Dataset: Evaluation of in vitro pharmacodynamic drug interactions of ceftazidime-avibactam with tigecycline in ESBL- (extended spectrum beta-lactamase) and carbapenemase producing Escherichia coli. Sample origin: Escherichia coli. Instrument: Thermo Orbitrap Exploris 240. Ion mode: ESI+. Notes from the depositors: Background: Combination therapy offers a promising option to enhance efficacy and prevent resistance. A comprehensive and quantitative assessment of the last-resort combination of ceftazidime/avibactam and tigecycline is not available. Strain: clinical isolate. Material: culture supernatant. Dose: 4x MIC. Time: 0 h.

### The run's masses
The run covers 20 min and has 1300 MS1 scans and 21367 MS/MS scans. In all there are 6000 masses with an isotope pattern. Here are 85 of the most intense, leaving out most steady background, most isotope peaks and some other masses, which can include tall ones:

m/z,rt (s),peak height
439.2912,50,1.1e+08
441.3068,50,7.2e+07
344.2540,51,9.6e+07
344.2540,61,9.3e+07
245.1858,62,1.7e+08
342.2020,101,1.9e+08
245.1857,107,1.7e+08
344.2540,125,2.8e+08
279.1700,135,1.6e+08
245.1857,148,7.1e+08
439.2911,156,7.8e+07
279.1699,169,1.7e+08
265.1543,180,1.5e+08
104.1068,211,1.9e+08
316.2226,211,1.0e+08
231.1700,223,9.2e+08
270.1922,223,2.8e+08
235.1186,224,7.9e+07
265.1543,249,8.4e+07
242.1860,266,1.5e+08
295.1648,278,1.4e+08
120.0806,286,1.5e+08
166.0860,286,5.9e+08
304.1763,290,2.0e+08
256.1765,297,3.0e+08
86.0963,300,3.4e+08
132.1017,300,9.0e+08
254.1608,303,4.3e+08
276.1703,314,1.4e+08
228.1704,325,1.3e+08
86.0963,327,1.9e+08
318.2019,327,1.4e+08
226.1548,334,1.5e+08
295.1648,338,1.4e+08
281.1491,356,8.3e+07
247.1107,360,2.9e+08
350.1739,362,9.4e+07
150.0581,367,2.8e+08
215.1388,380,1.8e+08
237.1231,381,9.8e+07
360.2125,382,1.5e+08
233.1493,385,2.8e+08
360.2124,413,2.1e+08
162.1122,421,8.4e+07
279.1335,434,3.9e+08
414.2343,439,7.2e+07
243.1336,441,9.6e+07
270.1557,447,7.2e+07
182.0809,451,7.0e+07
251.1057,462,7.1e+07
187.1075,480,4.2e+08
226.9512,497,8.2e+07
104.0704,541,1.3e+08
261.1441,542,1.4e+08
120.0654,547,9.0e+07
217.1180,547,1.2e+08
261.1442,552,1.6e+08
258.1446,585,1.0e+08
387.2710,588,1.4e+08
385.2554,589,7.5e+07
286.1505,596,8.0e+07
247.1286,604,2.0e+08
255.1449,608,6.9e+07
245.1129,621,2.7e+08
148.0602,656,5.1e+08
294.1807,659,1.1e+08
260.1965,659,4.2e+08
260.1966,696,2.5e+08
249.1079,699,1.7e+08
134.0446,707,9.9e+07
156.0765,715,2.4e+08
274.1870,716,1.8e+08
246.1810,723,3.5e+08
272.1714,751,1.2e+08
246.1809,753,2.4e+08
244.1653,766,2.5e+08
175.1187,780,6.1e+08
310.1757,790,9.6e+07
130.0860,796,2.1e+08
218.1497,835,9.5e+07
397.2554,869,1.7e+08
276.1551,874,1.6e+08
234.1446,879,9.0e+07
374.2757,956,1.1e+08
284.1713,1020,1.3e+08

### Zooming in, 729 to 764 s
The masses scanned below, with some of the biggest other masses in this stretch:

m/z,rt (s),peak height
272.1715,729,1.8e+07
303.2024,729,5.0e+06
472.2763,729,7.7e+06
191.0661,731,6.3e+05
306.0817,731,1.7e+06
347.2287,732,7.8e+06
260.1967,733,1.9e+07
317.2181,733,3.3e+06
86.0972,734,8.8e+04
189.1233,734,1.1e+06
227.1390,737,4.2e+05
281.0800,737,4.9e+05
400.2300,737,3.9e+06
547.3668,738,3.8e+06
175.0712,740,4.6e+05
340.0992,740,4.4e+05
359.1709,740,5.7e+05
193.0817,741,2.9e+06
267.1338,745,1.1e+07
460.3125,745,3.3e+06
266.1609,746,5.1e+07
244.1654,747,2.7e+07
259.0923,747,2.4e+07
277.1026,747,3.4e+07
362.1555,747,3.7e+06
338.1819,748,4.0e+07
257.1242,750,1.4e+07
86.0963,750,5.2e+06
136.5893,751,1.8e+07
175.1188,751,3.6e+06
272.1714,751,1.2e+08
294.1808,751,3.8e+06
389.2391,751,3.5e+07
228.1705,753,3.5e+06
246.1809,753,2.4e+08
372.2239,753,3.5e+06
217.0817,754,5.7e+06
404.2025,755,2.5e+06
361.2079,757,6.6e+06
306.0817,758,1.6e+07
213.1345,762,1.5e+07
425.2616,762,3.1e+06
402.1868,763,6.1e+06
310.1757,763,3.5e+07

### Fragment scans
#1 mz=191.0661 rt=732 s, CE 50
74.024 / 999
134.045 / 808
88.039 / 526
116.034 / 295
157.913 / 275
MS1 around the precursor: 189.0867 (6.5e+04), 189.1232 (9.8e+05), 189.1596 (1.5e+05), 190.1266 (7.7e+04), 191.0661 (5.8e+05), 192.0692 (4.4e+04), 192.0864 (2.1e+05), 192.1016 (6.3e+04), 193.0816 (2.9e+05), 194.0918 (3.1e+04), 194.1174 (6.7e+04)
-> Likely formula C6H10N2O5 ([M+H]+, ion C6H11N2O5+). Confidence 1.00.
Ranked candidates for C6H10N2O5 [M+H]+:
Glycyl-dl-aspartic acid, NCC(=O)NC(CC(=O)O)C(=O)O 0.23
2-(methylcarbamoylamino)butanedioic acid, CNC(=O)NC(CC(=O)O)C(=O)O 0.07
not listed 0.70

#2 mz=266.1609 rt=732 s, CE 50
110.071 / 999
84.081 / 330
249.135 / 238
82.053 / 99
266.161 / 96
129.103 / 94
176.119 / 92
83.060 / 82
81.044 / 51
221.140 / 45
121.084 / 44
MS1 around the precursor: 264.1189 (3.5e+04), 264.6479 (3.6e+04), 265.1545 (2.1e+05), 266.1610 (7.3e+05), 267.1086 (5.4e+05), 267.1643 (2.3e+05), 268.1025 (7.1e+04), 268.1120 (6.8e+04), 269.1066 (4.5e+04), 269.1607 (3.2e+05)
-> Fragment formulas: 110.071 C5H8N3+, 84.081 C5H10N+. Ion formula C12H20N5O2+; adduct and structure open. Confidence 0.95.

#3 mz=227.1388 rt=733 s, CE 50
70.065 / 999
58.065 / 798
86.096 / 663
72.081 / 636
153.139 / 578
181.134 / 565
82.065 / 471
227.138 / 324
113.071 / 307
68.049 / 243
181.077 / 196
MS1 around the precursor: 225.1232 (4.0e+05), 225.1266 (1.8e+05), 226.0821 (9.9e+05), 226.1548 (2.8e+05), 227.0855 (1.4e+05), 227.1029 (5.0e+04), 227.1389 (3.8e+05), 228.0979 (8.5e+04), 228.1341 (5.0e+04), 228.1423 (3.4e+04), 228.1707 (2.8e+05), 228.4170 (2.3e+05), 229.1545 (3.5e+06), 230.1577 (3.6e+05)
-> Likely formula C11H18N2O3 ([M+H]+, ion C11H19N2O3+). Confidence 0.98.
Ranked candidates for C11H18N2O3 [M+H]+:
cyclo(L-Leu-L-4-Hyp), CC(C)CC1NC(=O)C2CC(O)CN2C1=O 0.12
CC(C)CC1NC(=O)C2C(O)CCN2C1=O 0.10
CCC(C)C1NC(=O)C2C(O)CCN2C1=O 0.07
CCC(C)C1NC(=O)C2CCC(O)N2C1=O 0.04
Staphyloamide A, CCC(C)C1NC(=O)C2(O)CCCN2C1=O 0.04
not listed 0.63

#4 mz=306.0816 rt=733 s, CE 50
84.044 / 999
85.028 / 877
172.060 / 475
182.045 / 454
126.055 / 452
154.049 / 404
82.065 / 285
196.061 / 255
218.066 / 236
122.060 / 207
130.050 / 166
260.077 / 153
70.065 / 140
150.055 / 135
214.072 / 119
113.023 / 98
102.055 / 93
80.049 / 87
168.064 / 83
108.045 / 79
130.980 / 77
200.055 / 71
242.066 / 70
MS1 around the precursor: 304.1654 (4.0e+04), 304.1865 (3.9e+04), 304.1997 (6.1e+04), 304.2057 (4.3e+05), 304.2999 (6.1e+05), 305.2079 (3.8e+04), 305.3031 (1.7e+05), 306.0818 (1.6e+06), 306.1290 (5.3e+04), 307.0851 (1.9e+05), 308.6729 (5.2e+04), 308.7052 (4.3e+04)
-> Assigned ions: 182.045 C8H8NO4+, 172.060 C7H10NO4+, 85.028 C4H5O2+, 84.044 C4H6NO+. Likely formula C11H15NO9 ([M+H]+, ion C11H16NO9+). Confidence 0.99. Likely class: Carboxylic acids and derivatives.

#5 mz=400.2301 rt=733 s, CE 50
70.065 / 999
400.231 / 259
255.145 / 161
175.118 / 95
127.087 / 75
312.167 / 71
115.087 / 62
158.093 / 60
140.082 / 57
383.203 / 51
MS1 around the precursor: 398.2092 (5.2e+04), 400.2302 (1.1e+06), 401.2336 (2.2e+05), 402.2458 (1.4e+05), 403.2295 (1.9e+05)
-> Likely formula C16H29N7O5 ([M+H]+, ion C16H30N7O5+). Confidence 0.99.

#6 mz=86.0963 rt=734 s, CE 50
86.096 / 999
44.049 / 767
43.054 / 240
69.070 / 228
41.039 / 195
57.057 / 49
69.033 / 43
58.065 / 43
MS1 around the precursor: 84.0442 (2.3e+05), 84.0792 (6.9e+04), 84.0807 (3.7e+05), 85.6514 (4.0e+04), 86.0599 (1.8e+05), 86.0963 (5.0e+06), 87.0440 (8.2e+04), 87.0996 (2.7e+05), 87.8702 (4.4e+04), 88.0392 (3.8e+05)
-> Fragments: 69.070 C5H9+, 58.065 C3H8N+, 44.049 C2H6N+, 43.054 C3H7+, 41.039 C3H5+. Ion formula C5H12N+; adduct and structure open. Possibly formed in the source. Confidence 1.00.

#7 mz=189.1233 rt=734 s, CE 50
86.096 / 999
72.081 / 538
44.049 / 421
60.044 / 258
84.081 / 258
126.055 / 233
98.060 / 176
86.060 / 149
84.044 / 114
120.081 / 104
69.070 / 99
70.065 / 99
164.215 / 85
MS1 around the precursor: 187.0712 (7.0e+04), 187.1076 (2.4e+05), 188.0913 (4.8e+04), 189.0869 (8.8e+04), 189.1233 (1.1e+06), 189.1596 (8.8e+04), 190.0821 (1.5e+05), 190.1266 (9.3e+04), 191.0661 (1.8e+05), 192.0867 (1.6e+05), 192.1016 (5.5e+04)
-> Assigned product ions: 86.096 C5H12N+, 72.081 C4H10N+. Ion formula C8H17N2O3+; adduct and structure open. Possibly formed in the source. Confidence 1.00.

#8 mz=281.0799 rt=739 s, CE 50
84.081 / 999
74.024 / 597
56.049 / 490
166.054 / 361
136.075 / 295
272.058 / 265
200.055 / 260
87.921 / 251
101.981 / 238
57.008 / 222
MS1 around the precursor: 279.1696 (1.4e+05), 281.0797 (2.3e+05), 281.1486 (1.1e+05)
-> Low-mass fragments fit 136.075 C8H10NO+, 84.081 C5H10N+, 74.024 C2H4NO2+, 56.049 C3H6N+. Often a marker: 136.075 (tyrosine immonium), 84.081 (lysine or pipecolate immonium); isomers are possible. Tentative formulas, best first: C9H17N2O6S+ 0.48.

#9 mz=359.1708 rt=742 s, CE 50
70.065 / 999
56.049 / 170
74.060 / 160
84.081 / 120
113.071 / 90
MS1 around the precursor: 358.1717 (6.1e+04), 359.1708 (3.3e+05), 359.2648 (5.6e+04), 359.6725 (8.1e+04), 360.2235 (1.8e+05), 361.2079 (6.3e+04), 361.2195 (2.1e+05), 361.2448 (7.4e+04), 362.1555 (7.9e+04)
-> Best ion formula, uncertain: C18H23N4O4+. Confidence 0.65.

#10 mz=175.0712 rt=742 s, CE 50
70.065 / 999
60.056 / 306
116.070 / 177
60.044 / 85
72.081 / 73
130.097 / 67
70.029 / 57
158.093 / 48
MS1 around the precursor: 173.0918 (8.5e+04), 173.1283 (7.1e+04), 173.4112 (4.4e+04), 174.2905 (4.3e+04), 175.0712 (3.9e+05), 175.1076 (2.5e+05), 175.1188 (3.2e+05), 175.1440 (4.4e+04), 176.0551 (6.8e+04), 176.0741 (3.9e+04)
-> Assigned ions: 116.070 C5H10NO2+, 72.081 C4H10N+, 70.065 C4H8N+, 70.029 C3H4NO+, 60.044 C2H6NO+. Ion formula C6H11N2O4+; adduct and structure open. Confidence 0.97.

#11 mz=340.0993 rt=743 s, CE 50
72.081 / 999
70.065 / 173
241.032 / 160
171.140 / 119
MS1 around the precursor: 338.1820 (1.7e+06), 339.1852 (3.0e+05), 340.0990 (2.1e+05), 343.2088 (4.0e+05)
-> Likely formula C11H21N3O5S2 ([M+H]+, ion C11H22N3O5S2+). Confidence 0.93. Likely class: Carboxylic acids and derivatives. A better scan would help confirm this.
Ranked candidates for C11H21N3O5S2 [M+H]+:
CC(C)C(N)C(=O)NC(CSSCC(N)C(=O)O)C(=O)O (in silico) 0.18
not listed 0.82

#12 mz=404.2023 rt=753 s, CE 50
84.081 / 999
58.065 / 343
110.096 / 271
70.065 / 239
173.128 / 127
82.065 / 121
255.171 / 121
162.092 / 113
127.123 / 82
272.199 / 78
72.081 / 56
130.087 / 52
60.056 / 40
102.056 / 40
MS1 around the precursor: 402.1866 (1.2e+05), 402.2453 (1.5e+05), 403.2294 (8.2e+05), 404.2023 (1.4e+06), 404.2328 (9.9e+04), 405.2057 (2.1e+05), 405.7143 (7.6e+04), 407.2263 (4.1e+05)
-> Best formula C17H29N3O8 as [M+H]+; not identified further.

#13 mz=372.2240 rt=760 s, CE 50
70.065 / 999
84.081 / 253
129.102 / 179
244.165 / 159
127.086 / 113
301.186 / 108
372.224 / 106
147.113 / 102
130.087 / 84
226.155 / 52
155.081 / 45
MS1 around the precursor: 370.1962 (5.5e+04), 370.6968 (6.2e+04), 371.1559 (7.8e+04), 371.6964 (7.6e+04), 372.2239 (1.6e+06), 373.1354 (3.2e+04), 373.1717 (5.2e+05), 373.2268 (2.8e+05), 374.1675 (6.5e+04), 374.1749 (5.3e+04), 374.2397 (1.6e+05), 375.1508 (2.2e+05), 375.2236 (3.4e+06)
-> Likely formula C16H29N5O5 ([M+H]+, ion C16H30N5O5+). Confidence 1.00.
Ranked candidates for C16H29N5O5 [M+H]+:
CC(N)C(=O)NCC(=O)N1CCCC1C(=O)NC(CCCCN)C(=O)O (in silico) 0.23
not listed 0.77

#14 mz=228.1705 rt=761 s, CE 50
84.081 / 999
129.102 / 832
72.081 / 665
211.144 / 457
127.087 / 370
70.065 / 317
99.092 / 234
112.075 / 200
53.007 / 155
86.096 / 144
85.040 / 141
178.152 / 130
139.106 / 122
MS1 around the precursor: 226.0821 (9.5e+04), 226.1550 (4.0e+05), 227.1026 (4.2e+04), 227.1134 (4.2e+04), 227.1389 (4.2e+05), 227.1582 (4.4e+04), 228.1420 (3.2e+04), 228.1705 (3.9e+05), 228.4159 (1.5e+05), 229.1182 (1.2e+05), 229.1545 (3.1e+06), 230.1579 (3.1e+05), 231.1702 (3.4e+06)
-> Ion formula C11H22N3O2+; adduct and structure open. Confidence 0.98. Likely class: Carboxylic acids and derivatives.

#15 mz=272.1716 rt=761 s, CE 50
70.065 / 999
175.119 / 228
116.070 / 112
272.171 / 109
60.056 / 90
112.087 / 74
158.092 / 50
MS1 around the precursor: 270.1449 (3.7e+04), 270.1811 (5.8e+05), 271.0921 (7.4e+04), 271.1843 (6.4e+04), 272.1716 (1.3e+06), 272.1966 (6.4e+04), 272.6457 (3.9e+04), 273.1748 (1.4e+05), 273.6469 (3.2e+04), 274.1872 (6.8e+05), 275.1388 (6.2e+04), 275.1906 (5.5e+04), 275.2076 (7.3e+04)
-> Peaks explained: 175.119 C6H15N4O2+, 158.092 C6H12N3O2+, 116.070 C5H10NO2+, 112.087 C5H10N3+, 70.065 C4H8N+. Likely formula C11H21N5O3 ([M+H]+, ion C11H22N5O3+). Confidence 0.98.
Ranked candidates for C11H21N5O3 [M+H]+:
NC(N)=NCCCC(N)C(=O)N1CCCC1C(=O)O 0.40
Prolylarginine, N=C(N)NCCCC(NC(=O)C1CCCN1)C(=O)O 0.07
not listed 0.53

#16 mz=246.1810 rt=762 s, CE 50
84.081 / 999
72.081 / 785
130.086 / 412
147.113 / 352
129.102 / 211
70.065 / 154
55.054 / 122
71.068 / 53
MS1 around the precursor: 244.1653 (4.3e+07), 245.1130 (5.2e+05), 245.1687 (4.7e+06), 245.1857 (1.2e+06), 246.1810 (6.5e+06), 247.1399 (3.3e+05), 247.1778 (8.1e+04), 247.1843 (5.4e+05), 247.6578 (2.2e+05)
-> Fragments: 84.081 C5H10N+, 72.081 C4H10N+. Likely formula C11H23N3O3 ([M+H]+, ion C11H24N3O3+). Confidence 0.99.

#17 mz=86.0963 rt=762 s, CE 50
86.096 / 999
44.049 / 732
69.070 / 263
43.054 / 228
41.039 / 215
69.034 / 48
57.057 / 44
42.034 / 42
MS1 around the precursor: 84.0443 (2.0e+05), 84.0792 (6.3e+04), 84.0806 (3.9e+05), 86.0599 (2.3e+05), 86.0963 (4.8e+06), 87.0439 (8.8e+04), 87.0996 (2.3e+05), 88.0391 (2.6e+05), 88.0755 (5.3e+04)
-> Ion formula C5H12N+; adduct and structure open. Possibly formed in the source. Confidence 1.00.

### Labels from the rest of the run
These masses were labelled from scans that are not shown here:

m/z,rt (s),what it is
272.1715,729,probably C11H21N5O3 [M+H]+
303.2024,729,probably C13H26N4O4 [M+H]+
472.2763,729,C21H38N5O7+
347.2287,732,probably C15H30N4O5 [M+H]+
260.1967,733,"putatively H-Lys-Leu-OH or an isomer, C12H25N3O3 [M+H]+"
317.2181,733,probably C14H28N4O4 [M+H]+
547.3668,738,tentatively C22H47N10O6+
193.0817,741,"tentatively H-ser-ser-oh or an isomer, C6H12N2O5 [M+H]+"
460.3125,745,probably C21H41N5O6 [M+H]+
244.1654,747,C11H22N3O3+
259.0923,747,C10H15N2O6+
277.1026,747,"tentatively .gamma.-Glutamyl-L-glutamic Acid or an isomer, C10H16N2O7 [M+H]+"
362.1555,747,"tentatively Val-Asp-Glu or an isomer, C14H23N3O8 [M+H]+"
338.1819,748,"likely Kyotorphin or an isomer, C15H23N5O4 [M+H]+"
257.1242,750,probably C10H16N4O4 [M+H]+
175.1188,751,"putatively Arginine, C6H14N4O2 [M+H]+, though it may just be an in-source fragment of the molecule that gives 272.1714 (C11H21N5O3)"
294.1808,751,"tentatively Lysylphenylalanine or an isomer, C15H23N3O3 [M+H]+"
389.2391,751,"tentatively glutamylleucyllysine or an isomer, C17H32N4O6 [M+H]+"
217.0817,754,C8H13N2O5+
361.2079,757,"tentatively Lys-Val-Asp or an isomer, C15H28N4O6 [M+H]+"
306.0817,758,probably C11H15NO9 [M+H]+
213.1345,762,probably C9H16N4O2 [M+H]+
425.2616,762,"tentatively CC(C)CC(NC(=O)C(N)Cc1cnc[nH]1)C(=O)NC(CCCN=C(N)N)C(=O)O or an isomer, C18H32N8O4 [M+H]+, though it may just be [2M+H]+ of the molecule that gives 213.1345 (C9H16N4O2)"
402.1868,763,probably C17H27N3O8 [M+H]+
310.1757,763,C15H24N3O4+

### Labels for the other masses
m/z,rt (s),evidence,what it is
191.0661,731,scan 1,probably C6H10N2O5 [M+H]+
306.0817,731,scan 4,probably C11H15NO9 [M+H]+
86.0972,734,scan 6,C5H12N+
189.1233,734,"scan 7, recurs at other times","C8H17N2O3+ (perhaps background, or a peak's tail)"
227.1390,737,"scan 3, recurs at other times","probably C11H18N2O3 [M+H]+ (perhaps background, or a peak's tail)"
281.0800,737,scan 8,unknown
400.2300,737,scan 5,probably C16H29N7O5 [M+H]+
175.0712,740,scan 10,C6H11N2O4+
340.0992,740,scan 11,probably C11H21N3O5S2 [M+H]+
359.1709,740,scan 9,tentatively C18H23N4O4+
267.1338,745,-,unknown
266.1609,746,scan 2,C12H20N5O2+
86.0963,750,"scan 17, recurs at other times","C5H12N+ (perhaps background, or a peak's tail)"
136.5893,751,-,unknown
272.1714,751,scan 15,probably C11H21N5O3 [M+H]+
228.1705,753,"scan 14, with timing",probably [M+H-H2O]+ of the molecule that gives 246.1809 (C11H23N3O3)
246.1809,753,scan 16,probably C11H23N3O3 [M+H]+
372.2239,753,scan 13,probably C16H29N5O5 [M+H]+
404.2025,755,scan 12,probably C17H29N3O8 [M+H]+

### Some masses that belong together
- At 753 s, 2 masses probably come from one molecule, C11H23N3O3: 246.1809 [M+H]+ and 228.1705 [M+H-H2O]+.